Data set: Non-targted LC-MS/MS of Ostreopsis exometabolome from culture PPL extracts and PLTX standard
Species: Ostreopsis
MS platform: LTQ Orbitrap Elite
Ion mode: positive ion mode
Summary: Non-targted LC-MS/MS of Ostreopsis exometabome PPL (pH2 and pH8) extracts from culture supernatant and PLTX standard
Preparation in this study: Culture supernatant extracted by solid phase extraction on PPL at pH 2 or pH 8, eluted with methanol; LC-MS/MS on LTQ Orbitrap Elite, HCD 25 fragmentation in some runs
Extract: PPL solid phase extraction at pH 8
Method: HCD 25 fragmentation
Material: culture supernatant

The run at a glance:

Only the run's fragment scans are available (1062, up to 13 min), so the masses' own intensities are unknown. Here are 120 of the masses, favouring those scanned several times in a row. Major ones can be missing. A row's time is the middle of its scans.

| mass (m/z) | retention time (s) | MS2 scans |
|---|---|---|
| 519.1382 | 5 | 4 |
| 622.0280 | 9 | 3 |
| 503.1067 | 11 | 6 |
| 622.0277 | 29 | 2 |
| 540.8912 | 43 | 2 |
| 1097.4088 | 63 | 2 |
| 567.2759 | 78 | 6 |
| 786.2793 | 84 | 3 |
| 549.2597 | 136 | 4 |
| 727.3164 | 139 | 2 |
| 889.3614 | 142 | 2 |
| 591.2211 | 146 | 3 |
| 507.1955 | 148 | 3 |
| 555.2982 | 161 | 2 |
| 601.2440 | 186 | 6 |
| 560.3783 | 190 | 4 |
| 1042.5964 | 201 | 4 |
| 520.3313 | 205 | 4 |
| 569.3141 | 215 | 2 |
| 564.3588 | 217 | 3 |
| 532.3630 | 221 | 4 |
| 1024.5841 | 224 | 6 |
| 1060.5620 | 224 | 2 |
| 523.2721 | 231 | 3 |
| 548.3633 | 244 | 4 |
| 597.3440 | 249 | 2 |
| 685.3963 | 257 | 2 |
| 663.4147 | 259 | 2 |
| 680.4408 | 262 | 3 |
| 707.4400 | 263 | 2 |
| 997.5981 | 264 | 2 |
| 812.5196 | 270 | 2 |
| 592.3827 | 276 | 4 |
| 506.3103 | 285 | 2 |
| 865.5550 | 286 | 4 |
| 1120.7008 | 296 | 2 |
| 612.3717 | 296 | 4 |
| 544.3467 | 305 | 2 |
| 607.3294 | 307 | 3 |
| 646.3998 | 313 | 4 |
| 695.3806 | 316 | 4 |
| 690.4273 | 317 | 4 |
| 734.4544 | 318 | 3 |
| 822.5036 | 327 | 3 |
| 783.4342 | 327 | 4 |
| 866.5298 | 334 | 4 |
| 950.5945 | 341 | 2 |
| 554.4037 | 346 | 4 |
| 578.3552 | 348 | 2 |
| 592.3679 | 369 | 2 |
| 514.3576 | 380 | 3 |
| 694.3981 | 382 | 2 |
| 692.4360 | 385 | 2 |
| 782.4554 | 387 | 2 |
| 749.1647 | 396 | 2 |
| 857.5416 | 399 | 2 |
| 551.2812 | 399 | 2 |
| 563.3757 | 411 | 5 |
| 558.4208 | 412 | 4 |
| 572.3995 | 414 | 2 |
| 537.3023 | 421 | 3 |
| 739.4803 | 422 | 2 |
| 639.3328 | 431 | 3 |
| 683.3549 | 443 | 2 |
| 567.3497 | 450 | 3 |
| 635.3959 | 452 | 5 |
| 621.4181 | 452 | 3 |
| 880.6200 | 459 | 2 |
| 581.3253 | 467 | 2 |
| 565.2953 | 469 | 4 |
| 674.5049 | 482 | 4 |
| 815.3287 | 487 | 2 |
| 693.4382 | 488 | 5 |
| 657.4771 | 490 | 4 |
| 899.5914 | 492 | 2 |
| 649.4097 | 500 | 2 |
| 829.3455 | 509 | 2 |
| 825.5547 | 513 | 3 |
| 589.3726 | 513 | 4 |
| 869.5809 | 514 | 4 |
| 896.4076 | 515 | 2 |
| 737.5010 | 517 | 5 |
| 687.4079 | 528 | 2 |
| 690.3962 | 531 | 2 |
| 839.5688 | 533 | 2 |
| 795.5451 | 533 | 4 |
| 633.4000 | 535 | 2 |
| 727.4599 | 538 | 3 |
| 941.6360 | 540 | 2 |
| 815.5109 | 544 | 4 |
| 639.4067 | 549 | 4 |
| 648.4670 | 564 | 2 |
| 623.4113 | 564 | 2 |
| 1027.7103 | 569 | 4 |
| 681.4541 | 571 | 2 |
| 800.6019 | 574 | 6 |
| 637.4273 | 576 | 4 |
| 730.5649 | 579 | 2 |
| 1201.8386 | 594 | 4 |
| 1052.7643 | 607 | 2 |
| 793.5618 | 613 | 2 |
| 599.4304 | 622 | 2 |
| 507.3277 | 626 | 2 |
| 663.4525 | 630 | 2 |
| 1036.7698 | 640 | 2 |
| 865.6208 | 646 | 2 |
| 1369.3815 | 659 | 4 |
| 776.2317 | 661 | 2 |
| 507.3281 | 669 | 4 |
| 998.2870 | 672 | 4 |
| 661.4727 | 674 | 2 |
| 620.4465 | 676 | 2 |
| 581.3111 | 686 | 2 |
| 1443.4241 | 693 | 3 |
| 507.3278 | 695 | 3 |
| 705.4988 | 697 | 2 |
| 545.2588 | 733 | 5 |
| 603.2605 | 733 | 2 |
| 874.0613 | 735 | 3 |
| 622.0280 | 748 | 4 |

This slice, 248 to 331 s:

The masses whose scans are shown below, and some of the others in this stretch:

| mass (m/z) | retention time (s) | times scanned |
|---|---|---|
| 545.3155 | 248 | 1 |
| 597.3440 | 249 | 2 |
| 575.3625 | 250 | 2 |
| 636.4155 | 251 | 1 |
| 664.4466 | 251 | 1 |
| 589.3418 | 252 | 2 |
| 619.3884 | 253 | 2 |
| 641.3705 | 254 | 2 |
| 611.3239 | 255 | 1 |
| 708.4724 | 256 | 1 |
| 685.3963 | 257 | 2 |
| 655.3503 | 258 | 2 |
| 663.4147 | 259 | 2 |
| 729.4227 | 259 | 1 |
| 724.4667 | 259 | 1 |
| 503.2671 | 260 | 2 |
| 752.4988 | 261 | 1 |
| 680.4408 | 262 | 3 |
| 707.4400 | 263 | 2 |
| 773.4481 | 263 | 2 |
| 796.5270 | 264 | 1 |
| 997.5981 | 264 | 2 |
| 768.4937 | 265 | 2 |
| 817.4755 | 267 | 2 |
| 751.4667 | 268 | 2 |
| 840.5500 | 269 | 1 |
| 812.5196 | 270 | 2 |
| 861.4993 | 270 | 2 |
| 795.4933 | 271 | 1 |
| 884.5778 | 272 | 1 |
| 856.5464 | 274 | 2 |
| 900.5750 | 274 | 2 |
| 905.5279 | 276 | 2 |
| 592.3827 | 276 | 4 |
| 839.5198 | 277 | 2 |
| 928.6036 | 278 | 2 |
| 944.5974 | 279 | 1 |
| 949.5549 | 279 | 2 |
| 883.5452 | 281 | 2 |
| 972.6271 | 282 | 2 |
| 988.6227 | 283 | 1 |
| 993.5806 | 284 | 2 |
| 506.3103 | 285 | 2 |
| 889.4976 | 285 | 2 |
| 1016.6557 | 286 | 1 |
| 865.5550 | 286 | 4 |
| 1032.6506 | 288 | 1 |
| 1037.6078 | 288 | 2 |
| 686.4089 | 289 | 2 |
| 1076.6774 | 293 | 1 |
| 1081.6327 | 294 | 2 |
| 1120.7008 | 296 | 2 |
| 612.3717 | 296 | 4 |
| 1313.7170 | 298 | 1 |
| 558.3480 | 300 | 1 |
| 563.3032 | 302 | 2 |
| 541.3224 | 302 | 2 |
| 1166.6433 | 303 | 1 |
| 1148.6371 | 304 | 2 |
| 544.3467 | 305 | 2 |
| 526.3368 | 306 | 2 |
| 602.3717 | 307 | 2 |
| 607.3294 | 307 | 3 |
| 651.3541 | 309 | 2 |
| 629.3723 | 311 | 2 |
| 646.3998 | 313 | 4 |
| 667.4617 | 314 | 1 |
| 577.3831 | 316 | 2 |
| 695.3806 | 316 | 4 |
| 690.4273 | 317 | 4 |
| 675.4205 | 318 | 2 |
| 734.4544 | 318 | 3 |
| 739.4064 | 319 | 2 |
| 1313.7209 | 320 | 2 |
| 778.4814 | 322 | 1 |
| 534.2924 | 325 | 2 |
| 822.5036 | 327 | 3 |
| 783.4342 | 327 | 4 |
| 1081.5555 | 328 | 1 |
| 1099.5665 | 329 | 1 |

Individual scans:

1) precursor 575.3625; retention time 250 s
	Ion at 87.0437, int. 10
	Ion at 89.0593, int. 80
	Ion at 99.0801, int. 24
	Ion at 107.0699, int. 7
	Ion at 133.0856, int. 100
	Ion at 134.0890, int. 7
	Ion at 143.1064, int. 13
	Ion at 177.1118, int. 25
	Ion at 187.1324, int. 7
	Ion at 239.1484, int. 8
[M+H]+ of C26H54O13; a weak lead is OCCOCCOCCOCCOCCOCCCCOCCOCCOCCOCCOCCOCCO or something close to it. (p = 0.50). Likely class: Organooxygen compounds.
Fragment ions:
239.1484 C10H23O6+
187.1324 C10H19O3+
177.1118 C8H17O4+
143.1064 C8H15O2+
107.0699 C4H11O3+
99.0801 C6H11O+
89.0593 C4H9O2+
87.0437 C4H7O2+

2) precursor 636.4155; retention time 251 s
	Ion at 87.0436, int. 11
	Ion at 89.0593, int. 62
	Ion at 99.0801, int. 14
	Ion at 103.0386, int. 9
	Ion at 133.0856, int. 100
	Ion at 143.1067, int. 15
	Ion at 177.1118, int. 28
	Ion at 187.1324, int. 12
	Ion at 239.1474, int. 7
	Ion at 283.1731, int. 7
Ion C28H62NO14+, likely [M+NH4]+ of C28H58O14; structure open. (p = 0.97).
Fragment ions:
239.1474 C10H23O6+
187.1324 C10H19O3+
177.1118 C8H17O4+
143.1067 C8H15O2+
103.0386 C4H7O3+
99.0801 C6H11O+
89.0593 C4H9O2+
87.0436 C4H7O2+

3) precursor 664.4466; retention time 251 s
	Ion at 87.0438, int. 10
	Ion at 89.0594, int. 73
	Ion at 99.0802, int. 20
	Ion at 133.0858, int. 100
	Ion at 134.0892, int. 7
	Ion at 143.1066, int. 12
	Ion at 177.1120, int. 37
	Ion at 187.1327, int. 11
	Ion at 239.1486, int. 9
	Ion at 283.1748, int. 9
Ion C30H66NO14+, likely [M+NH4]+ of C30H62O14; structure open. (p = 0.95).
Possible structures for C30H62O14 [M+NH4]+ (probability):
CC(C)COCCOCCOCCOCCOCCOCCOCCOCCOCCOCCOCCOCCOCCO 7%
CCCCOCCOCCOCCOCCOCCOCCOCCOCCOCCOCCOCCOCCOCCO (in silico) 3%
something else 90%
Fragment ions:
283.1748 C12H27O7+
239.1486 C10H23O6+
187.1327 C10H19O3+
177.1120 C8H17O4+
143.1066 C8H15O2+
99.0802 C6H11O+
89.0594 C4H9O2+
87.0438 C4H7O2+

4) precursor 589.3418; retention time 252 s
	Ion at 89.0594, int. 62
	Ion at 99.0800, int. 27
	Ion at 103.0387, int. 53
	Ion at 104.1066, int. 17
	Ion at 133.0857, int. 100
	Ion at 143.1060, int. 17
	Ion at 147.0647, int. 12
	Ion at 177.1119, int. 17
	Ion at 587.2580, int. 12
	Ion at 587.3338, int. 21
Ion C26H53O14+, likely [M+H]+ of C26H52O14; structure open. (p = 0.93).
Fragment ions:
177.1119 C8H17O4+
147.0647 C6H11O4+
143.1060 C8H15O2+
103.0387 C4H7O3+
99.0800 C6H11O+
89.0594 C4H9O2+

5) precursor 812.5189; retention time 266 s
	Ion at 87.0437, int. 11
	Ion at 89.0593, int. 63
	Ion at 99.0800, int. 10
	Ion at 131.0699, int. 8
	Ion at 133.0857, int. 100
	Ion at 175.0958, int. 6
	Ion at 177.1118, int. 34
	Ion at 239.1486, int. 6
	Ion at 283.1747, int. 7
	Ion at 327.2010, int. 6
Ion C36H78NO18+, likely [M+NH4]+ of C36H74O18; structure open. (p = 0.91). Likely class: Organooxygen compounds.
Fragment ions:
327.2010 C14H31O8+
283.1747 C12H27O7+
239.1486 C10H23O6+
177.1118 C8H17O4+
175.0958 C8H15O4+
131.0699 C6H11O3+
99.0800 C6H11O+
89.0593 C4H9O2+
87.0437 C4H7O2+

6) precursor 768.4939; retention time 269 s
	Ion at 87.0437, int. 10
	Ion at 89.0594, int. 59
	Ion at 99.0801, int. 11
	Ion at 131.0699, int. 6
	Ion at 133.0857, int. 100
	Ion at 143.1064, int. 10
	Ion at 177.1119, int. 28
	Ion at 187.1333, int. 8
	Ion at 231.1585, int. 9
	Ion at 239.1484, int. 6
Ion C34H74NO17+, likely [M+NH4]+ of C34H70O17; structure open. (p = 0.91). Likely class: Organooxygen compounds.
Possible structures for C34H70O17 [M+NH4]+ (probability):
CCC(CO)(COCCOCCOCCOCCOCCOCCOCCO)COCCOCCOCCOCCOCCOCCOCCO (in silico) 7%
CCC(COCCOCCOCCOCCO)(COCCOCCOCCOCCOCCO)COCCOCCOCCOCCOCCO (in silico) 4%
something else 89%
Fragment ions:
239.1484 C10H23O6+
231.1585 C12H23O4+
187.1333 C10H19O3+
177.1119 C8H17O4+
143.1064 C8H15O2+
131.0699 C6H11O3+
99.0801 C6H11O+
89.0594 C4H9O2+
87.0437 C4H7O2+

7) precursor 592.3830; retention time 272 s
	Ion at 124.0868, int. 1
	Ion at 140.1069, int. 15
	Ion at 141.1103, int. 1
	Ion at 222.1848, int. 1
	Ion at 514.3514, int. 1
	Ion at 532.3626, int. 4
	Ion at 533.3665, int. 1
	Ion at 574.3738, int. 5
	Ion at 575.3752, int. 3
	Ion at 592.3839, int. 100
The ion is C33H54NO8+. (p = 0.91).
Fragment ions:
592.3839 C33H54NO8+ (precursor)
574.3738 C33H52NO7+ loss of H2O
532.3626 C31H50NO6+ loss of C2H4O2
514.3514 C31H48NO5+ loss of C2H6O3
222.1848 C14H24NO+
140.1069 C8H14NO+

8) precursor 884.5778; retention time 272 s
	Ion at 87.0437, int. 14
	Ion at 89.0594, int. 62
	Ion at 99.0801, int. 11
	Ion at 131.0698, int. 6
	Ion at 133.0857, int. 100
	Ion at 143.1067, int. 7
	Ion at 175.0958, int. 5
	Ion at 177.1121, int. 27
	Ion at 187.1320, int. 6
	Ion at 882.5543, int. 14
By mass alone: 143.1067 C8H15O2+, 89.0594 C4H9O2+, 87.0437 C4H7O2+. Often a marker: 89.0594 (polyethylene glycol unit); isomers are possible. Formula: undetermined. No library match.

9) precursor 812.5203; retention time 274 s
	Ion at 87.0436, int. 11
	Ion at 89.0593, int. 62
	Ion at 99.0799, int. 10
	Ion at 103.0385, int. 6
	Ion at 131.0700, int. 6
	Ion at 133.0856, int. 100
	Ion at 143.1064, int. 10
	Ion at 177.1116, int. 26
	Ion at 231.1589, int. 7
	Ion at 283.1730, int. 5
Ion C36H78NO18+, likely [M+NH4]+ of C36H74O18; structure open. (p = 0.91). Likely class: Organooxygen compounds.
Fragment ions:
231.1589 C12H23O4+
177.1116 C8H17O4+
143.1064 C8H15O2+
131.0700 C6H11O3+
103.0385 C4H7O3+
99.0799 C6H11O+
89.0593 C4H9O2+
87.0436 C4H7O2+

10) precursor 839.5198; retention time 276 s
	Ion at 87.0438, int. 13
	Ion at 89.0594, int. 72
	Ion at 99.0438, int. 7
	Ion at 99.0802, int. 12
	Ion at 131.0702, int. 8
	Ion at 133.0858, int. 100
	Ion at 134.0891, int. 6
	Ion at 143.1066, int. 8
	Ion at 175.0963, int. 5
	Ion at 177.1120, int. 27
Tentative composition C38H79O19+. (p = 0.70).
Possible structures for C38H78O19 [M+H]+ (probability):
OCCOCCOCCOCCOCCOCCOCCOCCOCCCCOCCOCCOCCOCCOCCOCCOCCOCCOCCO 5%
CCC(CO)(COCCOCCOCCOCCOCCOCCOCCOCCO)COCCOCCOCCOCCOCCOCCOCCOCCO (in silico) 5%
something else 90%
Fragment ions:
177.1120 C8H17O4+
175.0963 C8H15O4+
143.1066 C8H15O2+
131.0702 C6H11O3+
99.0802 C6H11O+
99.0438 C5H7O2+
89.0594 C4H9O2+
87.0438 C4H7O2+

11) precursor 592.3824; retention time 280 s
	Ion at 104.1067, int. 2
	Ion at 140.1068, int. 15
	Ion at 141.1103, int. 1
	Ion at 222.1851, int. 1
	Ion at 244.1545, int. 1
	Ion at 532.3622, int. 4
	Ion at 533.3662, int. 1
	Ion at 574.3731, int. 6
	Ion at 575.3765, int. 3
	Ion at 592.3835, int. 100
The ion is C33H54NO8+. (p = 0.91).
Fragment ions:
592.3835 C33H54NO8+ (precursor)
574.3731 C33H52NO7+ loss of H2O
532.3622 C31H50NO6+ loss of C2H4O2
244.1545 C12H22NO4+
222.1851 C14H24NO+
140.1068 C8H14NO+
104.1067 C5H14NO+

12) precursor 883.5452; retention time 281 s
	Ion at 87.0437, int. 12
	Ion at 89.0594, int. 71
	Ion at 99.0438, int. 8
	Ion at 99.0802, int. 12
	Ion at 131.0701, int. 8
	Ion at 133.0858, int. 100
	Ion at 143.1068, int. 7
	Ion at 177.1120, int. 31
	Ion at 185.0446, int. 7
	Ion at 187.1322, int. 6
By mass alone: 143.1068 C8H15O2+, 131.0701 C6H11O3+, 99.0438 C5H7O2+, 89.0594 C4H9O2+, 87.0437 C4H7O2+. Often a marker: 89.0594 (polyethylene glycol unit); isomers are possible. Formula: undetermined. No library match.

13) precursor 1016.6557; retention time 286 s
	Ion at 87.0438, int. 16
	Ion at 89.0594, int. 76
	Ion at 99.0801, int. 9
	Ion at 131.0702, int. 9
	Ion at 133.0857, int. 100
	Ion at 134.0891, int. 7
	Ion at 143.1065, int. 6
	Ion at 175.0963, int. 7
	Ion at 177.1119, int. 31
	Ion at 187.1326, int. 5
By mass alone: 143.1065 C8H15O2+, 131.0702 C6H11O3+, 89.0594 C4H9O2+, 87.0438 C4H7O2+. Often a marker: 89.0594 (polyethylene glycol unit); isomers are possible. Formula: undetermined. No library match.

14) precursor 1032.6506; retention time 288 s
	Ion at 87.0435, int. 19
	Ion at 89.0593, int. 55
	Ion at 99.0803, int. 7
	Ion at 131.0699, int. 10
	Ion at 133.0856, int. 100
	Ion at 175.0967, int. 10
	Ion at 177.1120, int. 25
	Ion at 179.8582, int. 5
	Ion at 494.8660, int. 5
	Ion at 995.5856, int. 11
By mass alone: 99.0803 C6H11O+, 89.0593 C4H9O2+, 87.0435 C4H7O2+. Often a marker: 89.0593 (polyethylene glycol unit); isomers are possible. Formula: undetermined. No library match.

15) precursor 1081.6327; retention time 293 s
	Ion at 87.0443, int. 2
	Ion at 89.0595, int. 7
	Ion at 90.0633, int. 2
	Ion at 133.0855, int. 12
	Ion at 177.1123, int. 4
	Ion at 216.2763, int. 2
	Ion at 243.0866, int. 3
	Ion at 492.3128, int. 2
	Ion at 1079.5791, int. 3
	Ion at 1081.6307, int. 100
By mass alone: 89.0595 C4H9O2+, 87.0443 C4H7O2+. Often a marker: 89.0595 (polyethylene glycol unit); isomers are possible. Formula: undetermined. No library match.

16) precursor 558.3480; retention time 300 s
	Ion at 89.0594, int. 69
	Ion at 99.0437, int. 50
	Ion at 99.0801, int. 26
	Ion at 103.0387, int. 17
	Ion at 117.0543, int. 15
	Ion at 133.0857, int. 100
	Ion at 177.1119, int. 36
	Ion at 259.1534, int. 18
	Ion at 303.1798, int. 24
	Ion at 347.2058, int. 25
Ion C25H52NO12+, likely [M+NH4]+ of C25H48O12; structure open. (p = 0.95).
Fragment ions:
303.1798 C15H27O6+
259.1534 C13H23O5+
177.1119 C8H17O4+
117.0543 C5H9O3+
103.0387 C4H7O3+
99.0801 C6H11O+
99.0437 C5H7O2+
89.0594 C4H9O2+

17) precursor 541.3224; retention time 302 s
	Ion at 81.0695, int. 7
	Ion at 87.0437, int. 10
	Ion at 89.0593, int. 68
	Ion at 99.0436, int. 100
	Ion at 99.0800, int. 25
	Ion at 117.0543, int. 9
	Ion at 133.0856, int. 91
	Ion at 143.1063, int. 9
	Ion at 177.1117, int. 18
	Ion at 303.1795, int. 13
Comes out with scan 16, and together they fit one molecule, C25H48O12, as [M+NH4]+ there and [M+H]+ here. So this ion is probably C25H49O12+.
Fragment ions:
303.1795 C15H27O6+
177.1117 C8H17O4+
143.1063 C8H15O2+
117.0543 C5H9O3+
99.0800 C6H11O+
99.0436 C5H7O2+
89.0593 C4H9O2+
87.0437 C4H7O2+
81.0695 C6H9+

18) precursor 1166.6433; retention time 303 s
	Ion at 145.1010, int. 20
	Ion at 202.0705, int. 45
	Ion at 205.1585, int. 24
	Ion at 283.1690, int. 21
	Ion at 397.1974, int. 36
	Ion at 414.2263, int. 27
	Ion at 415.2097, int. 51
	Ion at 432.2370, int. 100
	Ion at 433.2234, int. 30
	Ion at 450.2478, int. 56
By mass alone: 145.1010 C11H13+. Formula: undetermined. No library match.

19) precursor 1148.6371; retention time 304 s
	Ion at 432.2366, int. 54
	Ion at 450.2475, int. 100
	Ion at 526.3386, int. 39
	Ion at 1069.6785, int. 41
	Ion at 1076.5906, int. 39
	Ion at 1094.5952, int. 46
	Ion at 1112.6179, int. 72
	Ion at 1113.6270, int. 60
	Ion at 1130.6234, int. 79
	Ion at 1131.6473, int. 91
Precursor loses H2O to 1130.6234, 2 H2O to 1112.6179. Formula: undetermined. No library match.

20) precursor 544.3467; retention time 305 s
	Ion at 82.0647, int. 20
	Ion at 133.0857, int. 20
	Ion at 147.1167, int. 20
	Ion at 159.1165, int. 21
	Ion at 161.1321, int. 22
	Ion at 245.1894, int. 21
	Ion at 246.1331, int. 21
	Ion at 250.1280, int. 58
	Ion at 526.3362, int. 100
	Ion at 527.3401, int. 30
Tentative composition C28H50NO9+. Another ion of the same compound would help confirm this. (p = 0.65).
Fragment ions:
526.3362 C28H48NO8+ loss of H2O
250.1280 C10H20NO6+
246.1331 C11H20NO5+
245.1894 C17H25O+
161.1321 C12H17+
159.1165 C12H15+
147.1167 C11H15+
82.0647 C5H8N+

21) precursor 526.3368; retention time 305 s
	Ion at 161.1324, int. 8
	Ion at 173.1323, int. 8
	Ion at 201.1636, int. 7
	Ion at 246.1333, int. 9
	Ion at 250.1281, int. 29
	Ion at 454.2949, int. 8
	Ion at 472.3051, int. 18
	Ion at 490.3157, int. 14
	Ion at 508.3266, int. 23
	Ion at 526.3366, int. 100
Tentative composition C28H48NO8+. (p = 0.85).
Fragment ions:
526.3366 C28H48NO8+ (precursor)
508.3266 C28H46NO7+ loss of H2O
490.3157 C28H44NO6+ loss of 2 H2O
472.3051 C28H42NO5+ loss of 3 H2O
454.2949 C28H40NO4+
250.1281 C10H20NO6+
246.1333 C11H20NO5+
201.1636 C15H21+
173.1323 C13H17+
161.1324 C12H17+

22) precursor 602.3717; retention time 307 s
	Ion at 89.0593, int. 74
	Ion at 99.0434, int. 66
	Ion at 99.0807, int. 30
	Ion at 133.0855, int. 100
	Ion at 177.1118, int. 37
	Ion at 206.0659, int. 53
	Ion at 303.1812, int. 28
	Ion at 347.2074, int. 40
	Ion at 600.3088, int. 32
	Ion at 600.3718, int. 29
Tentative composition C27H56NO13+. A better scan would help confirm this. (p = 0.79).
Fragment ions:
303.1812 C15H27O6+
206.0659 C7H12NO6+
177.1118 C8H17O4+
99.0807 C6H11O+
99.0434 C5H7O2+
89.0593 C4H9O2+

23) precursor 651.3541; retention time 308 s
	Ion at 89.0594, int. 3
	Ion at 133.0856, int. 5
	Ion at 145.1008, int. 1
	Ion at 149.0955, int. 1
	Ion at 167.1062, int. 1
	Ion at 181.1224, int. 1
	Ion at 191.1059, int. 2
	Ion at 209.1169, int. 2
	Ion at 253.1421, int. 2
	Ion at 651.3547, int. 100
Ion C29H56NaO14+, likely [M+Na]+ of C29H56O14; structure open. Another ion of the same compound would help confirm this. (p = 0.89).
Fragment ions:
651.3547 C29H56NaO14+ (precursor)
253.1421 C14H21O4+
209.1169 C12H17O3+
191.1059 C12H15O2+
181.1224 C11H17O2+
167.1062 C10H15O2+
149.0955 C10H13O+
145.1008 C11H13+
89.0594 C4H9O2+

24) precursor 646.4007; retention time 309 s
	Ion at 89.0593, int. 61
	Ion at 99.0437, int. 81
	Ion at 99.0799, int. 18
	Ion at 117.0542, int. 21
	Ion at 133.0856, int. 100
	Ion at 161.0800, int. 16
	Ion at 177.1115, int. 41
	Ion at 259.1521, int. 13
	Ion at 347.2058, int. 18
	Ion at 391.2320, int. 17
Appears at about the same time as scan 23, and together they fit one molecule, C29H56O14, as [M+Na]+ there and [M+NH4]+ here. That would make the ion C29H60NO14+.
Possible structures for C29H56O14 [M+NH4]+ (probability):
C#CCOCCOCCOCCOCCOCCOCCOCCOCCOCCOCCOCCOCCOCCO 21%
something else 79%
Fragment ions:
347.2058 C17H31O7+
177.1115 C8H17O4+
161.0800 C7H13O4+
117.0542 C5H9O3+
99.0799 C6H11O+
99.0437 C5H7O2+
89.0593 C4H9O2+

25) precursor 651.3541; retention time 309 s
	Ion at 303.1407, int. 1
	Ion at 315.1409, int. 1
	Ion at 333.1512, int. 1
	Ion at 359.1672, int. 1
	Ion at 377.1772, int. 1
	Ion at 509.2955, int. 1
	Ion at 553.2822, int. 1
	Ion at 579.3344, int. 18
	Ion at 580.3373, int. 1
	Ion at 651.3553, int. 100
Ion C29H56NaO14+, likely [M+Na]+ of C29H56O14; structure open. Another ion of the same compound would help confirm this. (p = 0.90).
Fragment ions:
651.3553 C29H56NaO14+ (precursor)
509.2955 C24H45O11+
377.1772 C15H30NaO9+
359.1672 C15H28NaO8+
333.1512 C13H26NaO8+
315.1409 C13H24NaO7+

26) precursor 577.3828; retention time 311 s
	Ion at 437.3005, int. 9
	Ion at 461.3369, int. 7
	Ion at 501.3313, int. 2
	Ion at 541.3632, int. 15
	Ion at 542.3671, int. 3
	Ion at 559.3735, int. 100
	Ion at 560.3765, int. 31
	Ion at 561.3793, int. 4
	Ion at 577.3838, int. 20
Tentative composition C32H53N2O7+. (p = 0.66).
Fragment ions:
577.3838 C32H53N2O7+ (precursor)
559.3735 C32H51N2O6+ loss of H2O
541.3632 C32H49N2O5+ loss of 2 H2O
461.3369 C27H45N2O4+
437.3005 C24H41N2O5+

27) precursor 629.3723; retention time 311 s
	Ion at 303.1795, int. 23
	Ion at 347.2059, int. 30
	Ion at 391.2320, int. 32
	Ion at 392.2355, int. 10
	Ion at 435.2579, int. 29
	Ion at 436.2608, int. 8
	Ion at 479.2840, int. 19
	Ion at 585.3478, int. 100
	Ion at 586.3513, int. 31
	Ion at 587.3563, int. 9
Appears at about the same time as scan 23, and together they fit one molecule, C29H56O14, as [M+Na]+ there and [M+H]+ here. So this ion is probably C29H57O14+.
Fragment ions:
585.3478 C27H53O13+ loss of C2H4O
479.2840 C23H43O10+
435.2579 C21H39O9+
391.2320 C19H35O8+
347.2059 C17H31O7+
303.1795 C15H27O6+

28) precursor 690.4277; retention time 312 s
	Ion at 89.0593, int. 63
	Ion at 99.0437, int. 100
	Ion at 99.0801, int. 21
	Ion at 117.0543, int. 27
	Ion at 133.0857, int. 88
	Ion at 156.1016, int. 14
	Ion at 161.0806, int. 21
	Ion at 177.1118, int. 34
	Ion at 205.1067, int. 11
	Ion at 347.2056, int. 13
Ion C31H64NO15+, likely [M+NH4]+ of C31H60O15; structure open. (p = 0.96).
Possible structures for C31H60O15 [M+NH4]+ (probability):
C#CCOCCOCCOCCOCCOCCOCCOCCOCCOCCOCCOCCOCCOCCOCCO 19%
C=CC(=O)OCCOCCOCCOCCOCCOCCOCCOCCOCCOCCOCCOCCOCCOCC 6%
something else 75%
Fragment ions:
347.2056 C17H31O7+
205.1067 C9H17O5+
177.1118 C8H17O4+
161.0806 C7H13O4+
156.1016 C8H14NO2+
117.0543 C5H9O3+
99.0801 C6H11O+
99.0437 C5H7O2+
89.0593 C4H9O2+

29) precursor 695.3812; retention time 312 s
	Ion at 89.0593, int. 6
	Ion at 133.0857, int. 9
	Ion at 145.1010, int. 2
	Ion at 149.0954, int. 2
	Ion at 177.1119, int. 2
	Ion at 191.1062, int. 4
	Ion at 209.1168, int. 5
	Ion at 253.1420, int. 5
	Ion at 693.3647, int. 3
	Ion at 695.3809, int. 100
Elutes with scan 28, and together they fit one molecule, C31H60O15, as [M+NH4]+ there and [M+Na]+ here. That would make the ion C31H60NaO15+.
Fragment ions:
695.3809 C31H60NaO15+ (precursor)
253.1420 C14H21O4+
209.1168 C12H17O3+
191.1062 C12H15O2+
177.1119 C8H17O4+
149.0954 C10H13O+
145.1010 C11H13+
89.0593 C4H9O2+

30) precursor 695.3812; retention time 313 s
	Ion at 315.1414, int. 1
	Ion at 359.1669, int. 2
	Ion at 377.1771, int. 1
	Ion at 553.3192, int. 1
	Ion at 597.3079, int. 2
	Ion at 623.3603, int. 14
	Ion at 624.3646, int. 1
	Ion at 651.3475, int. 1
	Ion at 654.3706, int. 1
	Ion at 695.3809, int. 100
Comes out with scan 28, and together they fit one molecule, C31H60O15, as [M+NH4]+ there and [M+Na]+ here. That would make the ion C31H60NaO15+.
Fragment ions:
695.3809 C31H60NaO15+ (precursor)
377.1771 C15H30NaO9+
359.1669 C15H28NaO8+
315.1414 C13H24NaO7+

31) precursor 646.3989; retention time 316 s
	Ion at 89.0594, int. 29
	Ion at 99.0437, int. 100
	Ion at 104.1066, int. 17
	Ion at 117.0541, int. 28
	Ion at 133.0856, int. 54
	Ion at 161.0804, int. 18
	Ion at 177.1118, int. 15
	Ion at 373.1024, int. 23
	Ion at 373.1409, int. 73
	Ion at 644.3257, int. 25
Comes out with scan 23, and the two masses fit one molecule, C29H56O14, as [M+Na]+ there and [M+NH4]+ here. Going by this scan only: By mass alone: 117.0541 C5H9O3+, 104.1066 C5H14NO+, 89.0594 C4H9O2+. Often a marker: 104.1066 (choline), 89.0594 (polyethylene glycol unit); isomers are possible. Formula: undetermined. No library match.

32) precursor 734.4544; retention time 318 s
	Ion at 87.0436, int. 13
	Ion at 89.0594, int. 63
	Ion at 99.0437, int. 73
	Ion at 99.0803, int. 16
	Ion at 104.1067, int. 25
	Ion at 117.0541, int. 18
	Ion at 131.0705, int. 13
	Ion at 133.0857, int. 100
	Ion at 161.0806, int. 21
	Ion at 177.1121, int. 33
The ion is C33H68NO16+. (p = 0.99).
Fragment ions:
177.1121 C8H17O4+
161.0806 C7H13O4+
131.0705 C6H11O3+
117.0541 C5H9O3+
99.0803 C6H11O+
99.0437 C5H7O2+
89.0594 C4H9O2+
87.0436 C4H7O2+

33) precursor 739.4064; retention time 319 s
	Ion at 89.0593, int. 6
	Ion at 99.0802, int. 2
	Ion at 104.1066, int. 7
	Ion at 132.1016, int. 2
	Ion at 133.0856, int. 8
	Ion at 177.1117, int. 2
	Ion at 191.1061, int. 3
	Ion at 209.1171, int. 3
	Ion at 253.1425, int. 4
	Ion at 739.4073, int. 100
Ion C33H64NaO16+, likely [M+Na]+ of C33H64O16; structure open. Another ion of the same compound would help confirm this. (p = 0.86).
Fragment ions:
739.4073 C33H64NaO16+ (precursor)
253.1425 C14H21O4+
209.1171 C12H17O3+
191.1061 C12H15O2+
177.1117 C8H17O4+
99.0802 C6H11O+
89.0593 C4H9O2+

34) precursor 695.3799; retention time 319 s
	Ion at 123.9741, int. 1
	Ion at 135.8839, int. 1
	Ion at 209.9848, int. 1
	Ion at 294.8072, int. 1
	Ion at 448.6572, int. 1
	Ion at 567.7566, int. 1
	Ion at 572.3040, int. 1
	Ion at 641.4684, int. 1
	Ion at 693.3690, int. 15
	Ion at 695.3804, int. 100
Comes out with scan 28, and together they fit one molecule, C31H60O15, as [M+NH4]+ there and [M+Na]+ here. That would make the ion C31H60NaO15+.

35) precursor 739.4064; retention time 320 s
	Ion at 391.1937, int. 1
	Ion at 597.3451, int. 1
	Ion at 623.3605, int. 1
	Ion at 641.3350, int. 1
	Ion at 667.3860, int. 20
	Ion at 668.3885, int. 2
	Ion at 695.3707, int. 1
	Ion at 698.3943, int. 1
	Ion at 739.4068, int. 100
Ion C33H64NaO16+, likely [M+Na]+ of C33H64O16; structure open. Another ion of the same compound would help confirm this. (p = 0.86)

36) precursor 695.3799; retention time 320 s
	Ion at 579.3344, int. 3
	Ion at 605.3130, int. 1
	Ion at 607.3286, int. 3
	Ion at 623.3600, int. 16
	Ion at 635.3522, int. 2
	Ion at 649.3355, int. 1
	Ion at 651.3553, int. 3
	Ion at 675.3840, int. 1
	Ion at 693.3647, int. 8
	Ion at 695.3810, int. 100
Appears at about the same time as scan 28, and together they fit one molecule, C31H60O15, as [M+NH4]+ there and [M+Na]+ here. So this ion is probably C31H60NaO15+.

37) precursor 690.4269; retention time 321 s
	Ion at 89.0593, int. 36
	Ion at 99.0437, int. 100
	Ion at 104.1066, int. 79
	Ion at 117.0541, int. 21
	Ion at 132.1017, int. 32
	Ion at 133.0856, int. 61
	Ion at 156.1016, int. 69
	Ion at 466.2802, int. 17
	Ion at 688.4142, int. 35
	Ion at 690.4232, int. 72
The ion is C31H64NO15+. A better scan would help confirm this. (p = 0.97).
Fragment ions:
690.4232 C31H64NO15+ (precursor)
156.1016 C8H14NO2+
117.0541 C5H9O3+
99.0437 C5H7O2+
89.0593 C4H9O2+

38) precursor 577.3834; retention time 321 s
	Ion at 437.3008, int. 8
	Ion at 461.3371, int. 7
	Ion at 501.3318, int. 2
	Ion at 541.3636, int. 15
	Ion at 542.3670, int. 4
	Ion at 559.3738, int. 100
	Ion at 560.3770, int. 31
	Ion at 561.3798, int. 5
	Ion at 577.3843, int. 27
Tentative composition C32H53N2O7+. (p = 0.55).
Fragment ions:
577.3843 C32H53N2O7+ (precursor)
559.3738 C32H51N2O6+ loss of H2O
541.3636 C32H49N2O5+ loss of 2 H2O
461.3371 C27H45N2O4+
437.3008 C24H41N2O5+

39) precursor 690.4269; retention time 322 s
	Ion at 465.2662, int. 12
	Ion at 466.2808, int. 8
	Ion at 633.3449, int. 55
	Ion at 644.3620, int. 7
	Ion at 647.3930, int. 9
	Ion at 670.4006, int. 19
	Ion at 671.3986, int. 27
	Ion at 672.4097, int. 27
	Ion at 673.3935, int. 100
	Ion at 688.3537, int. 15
The ion is C31H64NO15+. A better scan would help confirm this.

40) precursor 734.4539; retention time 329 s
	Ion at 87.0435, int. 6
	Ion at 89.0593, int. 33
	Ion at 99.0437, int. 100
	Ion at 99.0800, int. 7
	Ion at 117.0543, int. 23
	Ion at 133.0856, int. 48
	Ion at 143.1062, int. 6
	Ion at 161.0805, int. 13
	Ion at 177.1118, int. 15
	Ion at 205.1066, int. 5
Ion C33H68NO16+, likely [M+NH4]+ of C33H64O16; structure open. (p = 0.95).
Fragment ions:
205.1066 C9H17O5+
177.1118 C8H17O4+
161.0805 C7H13O4+
143.1062 C8H15O2+
117.0543 C5H9O3+
99.0800 C6H11O+
99.0437 C5H7O2+
89.0593 C4H9O2+
87.0435 C4H7O2+

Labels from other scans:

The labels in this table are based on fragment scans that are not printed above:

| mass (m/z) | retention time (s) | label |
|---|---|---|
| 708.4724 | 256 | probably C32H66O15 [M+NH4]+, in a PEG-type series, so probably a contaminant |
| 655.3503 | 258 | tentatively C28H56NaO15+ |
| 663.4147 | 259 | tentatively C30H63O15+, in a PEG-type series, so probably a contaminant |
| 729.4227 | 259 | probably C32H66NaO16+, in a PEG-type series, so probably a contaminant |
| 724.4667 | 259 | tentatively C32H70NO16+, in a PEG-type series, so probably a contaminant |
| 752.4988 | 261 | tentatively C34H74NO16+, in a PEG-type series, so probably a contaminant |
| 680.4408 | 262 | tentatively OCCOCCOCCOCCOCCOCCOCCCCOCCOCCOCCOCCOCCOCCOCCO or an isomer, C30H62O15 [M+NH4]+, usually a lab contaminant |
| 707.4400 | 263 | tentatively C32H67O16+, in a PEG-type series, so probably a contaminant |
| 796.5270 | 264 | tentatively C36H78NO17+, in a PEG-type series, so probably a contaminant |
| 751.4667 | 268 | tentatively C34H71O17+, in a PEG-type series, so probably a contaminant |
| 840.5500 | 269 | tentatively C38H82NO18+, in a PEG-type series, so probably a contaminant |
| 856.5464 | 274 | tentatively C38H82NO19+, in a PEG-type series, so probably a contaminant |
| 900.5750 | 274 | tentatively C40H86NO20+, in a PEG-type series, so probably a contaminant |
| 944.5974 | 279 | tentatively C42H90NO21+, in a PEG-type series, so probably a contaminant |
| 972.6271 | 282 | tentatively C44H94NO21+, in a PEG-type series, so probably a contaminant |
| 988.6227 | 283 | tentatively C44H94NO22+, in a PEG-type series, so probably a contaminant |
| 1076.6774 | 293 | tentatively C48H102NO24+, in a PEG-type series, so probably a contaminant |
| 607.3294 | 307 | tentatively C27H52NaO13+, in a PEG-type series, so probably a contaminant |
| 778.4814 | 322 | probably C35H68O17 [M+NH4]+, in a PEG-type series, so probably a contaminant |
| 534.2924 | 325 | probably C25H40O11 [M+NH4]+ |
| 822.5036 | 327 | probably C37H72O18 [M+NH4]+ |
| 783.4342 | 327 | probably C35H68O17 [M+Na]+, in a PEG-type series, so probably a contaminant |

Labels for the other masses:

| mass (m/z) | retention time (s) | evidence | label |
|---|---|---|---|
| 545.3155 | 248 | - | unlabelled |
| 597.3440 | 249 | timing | probably [M+Na]+ of the molecule that gives 575.3625 (tentatively OCCOCCOCCOCCOCCOCCCCOCCOCCOCCOCCOCCOCCO or an isomer), usually a lab contaminant |
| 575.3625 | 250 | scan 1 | tentatively OCCOCCOCCOCCOCCOCCCCOCCOCCOCCOCCOCCOCCO or an isomer, C26H54O13 [M+H]+, usually a lab contaminant |
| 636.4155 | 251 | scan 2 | probably C28H58O14 [M+NH4]+, in a PEG-type series, so probably a contaminant |
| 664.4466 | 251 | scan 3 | probably C30H62O14 [M+NH4]+, in a PEG-type series, so probably a contaminant |
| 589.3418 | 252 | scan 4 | probably C26H52O14 [M+H]+ |
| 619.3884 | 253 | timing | probably [M+H]+ of the molecule that gives 636.4155 (C28H58O14), in a PEG-type series, so probably a contaminant |
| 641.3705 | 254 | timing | probably [M+Na]+ of the molecule that gives 636.4155 (C28H58O14), in a PEG-type series, so probably a contaminant |
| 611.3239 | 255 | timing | probably [M+Na]+ of the molecule that gives 589.3418 (C26H52O14) |
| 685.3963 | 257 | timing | probably [M+Na]+ of the molecule that gives 680.4408 (C30H62O15), usually a lab contaminant |
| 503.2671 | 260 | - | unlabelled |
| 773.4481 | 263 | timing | probably [M+Na]+ of the molecule that gives 768.4937 (C34H70O17), in a PEG-type series, so probably a contaminant |
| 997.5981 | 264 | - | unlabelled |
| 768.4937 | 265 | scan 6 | probably C34H70O17 [M+NH4]+, in a PEG-type series, so probably a contaminant |
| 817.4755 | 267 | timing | probably [M+Na]+ of the molecule that gives 812.5196 (C36H74O18), in a PEG-type series, so probably a contaminant |
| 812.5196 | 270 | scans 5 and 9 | probably C36H74O18 [M+NH4]+, in a PEG-type series, so probably a contaminant |
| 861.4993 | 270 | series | likely a PEG-type polymer or detergent, in a series with steps of C2H4O |
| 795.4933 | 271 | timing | probably [M+H]+ of the molecule that gives 812.5196 (C36H74O18), in a PEG-type series, so probably a contaminant |
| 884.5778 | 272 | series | likely a PEG-type polymer or detergent, in a series with steps of C2H4O |
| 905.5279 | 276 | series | likely a PEG-type polymer or detergent, in a series with steps of C2H4O |
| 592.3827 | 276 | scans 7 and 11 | C33H54NO8+ |
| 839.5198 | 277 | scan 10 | tentatively C38H79O19+, in a PEG-type series, so probably a contaminant |
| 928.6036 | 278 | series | likely a PEG-type polymer or detergent, in a series with steps of C2H4O |
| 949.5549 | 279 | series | likely a PEG-type polymer or detergent, in a series with steps of C2H4O |
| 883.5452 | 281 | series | likely a PEG-type polymer or detergent, in a series with steps of C2H4O |
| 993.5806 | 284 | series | likely a PEG-type polymer or detergent, in a series with steps of C2H4O |
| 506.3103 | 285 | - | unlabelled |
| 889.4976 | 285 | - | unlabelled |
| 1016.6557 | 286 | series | likely a PEG-type polymer or detergent, in a series with steps of C2H4O |
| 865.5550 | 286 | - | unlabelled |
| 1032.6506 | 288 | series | likely a PEG-type polymer or detergent, in a series with steps of C2H4O |
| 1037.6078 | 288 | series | likely a PEG-type polymer or detergent, in a series with steps of C2H4O |
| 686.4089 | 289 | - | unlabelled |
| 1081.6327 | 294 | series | likely a PEG-type polymer or detergent, in a series with steps of C2H4O |
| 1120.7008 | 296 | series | likely a PEG-type polymer or detergent, in a series with steps of C2H4O |
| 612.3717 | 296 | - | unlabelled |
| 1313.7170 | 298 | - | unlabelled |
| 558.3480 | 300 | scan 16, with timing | probably [M+NH4]+ of the molecule that gives 541.3224 (C25H48O12) |
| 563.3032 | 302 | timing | probably [M+Na]+ of the molecule that gives 541.3224 (C25H48O12) |
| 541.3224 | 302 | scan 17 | probably C25H48O12 [M+H]+ |
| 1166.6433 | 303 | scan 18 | unlabelled |
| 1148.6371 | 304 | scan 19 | unlabelled |
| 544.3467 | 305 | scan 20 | tentatively C28H50NO9+ |
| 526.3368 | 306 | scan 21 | tentatively C28H48NO8+ |
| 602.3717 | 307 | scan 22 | tentatively C27H56NO13+, in a PEG-type series, so probably a contaminant |
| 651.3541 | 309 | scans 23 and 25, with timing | probably [M+Na]+ of the molecule that gives 646.3998 (C29H56O14), in a PEG-type series, so probably a contaminant |
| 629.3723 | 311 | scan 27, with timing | probably [M+H]+ of the molecule that gives 646.3998 (C29H56O14), in a PEG-type series, so probably a contaminant |
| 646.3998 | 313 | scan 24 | probably C29H56O14 [M+NH4]+, in a PEG-type series, so probably a contaminant |
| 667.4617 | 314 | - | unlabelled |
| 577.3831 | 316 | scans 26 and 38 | tentatively C32H53N2O7+ |
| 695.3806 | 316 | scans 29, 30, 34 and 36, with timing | probably [M+Na]+ of the molecule that gives 690.4273 (C31H60O15), in a PEG-type series, so probably a contaminant |
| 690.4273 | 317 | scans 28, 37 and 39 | probably C31H60O15 [M+NH4]+, in a PEG-type series, so probably a contaminant |
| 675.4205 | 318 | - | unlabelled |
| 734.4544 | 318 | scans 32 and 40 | probably C33H64O16 [M+NH4]+, in a PEG-type series, so probably a contaminant |
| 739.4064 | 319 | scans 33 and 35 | probably C33H64O16 [M+Na]+, in a PEG-type series, so probably a contaminant |
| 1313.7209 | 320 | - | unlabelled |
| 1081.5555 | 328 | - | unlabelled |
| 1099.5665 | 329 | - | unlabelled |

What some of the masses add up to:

- At 250 s, 2 masses probably come from one molecule, tentatively OCCOCCOCCOCCOCCOCCCCOCCOCCOCCOCCOCCOCCO or an isomer (C26H54O13), usually a lab contaminant: 575.3625 [M+H]+ and 597.3440 [M+Na]+.
- At 251 s, 3 masses probably come from one molecule, C28H58O14, in a PEG-type series, so probably a contaminant: 636.4155 [M+NH4]+, 619.3884 [M+H]+ and 641.3705 [M+Na]+.
- At 252 s, 2 masses probably come from one molecule, C26H52O14: 589.3418 [M+H]+ and 611.3239 [M+Na]+.
- At 262 s, 2 masses probably come from one molecule, tentatively OCCOCCOCCOCCOCCOCCOCCCCOCCOCCOCCOCCOCCOCCOCCO or an isomer (C30H62O15), usually a lab contaminant: 680.4408 [M+NH4]+ and 685.3963 [M+Na]+.
- At 265 s, 2 masses probably come from one molecule, C34H70O17, in a PEG-type series, so probably a contaminant: 768.4937 [M+NH4]+ and 773.4481 [M+Na]+.
- At 270 s, 3 masses probably come from one molecule, C36H74O18, in a PEG-type series, so probably a contaminant: 812.5196 [M+NH4]+, 795.4933 [M+H]+ and 817.4755 [M+Na]+.
- At 302 s, 3 masses probably come from one molecule, C25H48O12: 541.3224 [M+H]+, 563.3032 [M+Na]+ and 558.3480 [M+NH4]+.
- At 313 s, 3 masses probably come from one molecule, C29H56O14, in a PEG-type series, so probably a contaminant: 646.3998 [M+NH4]+, 629.3723 [M+H]+ and 651.3541 [M+Na]+.
- At 317 s, 2 masses probably come from one molecule, C31H60O15, in a PEG-type series, so probably a contaminant: 690.4273 [M+NH4]+ and 695.3806 [M+Na]+.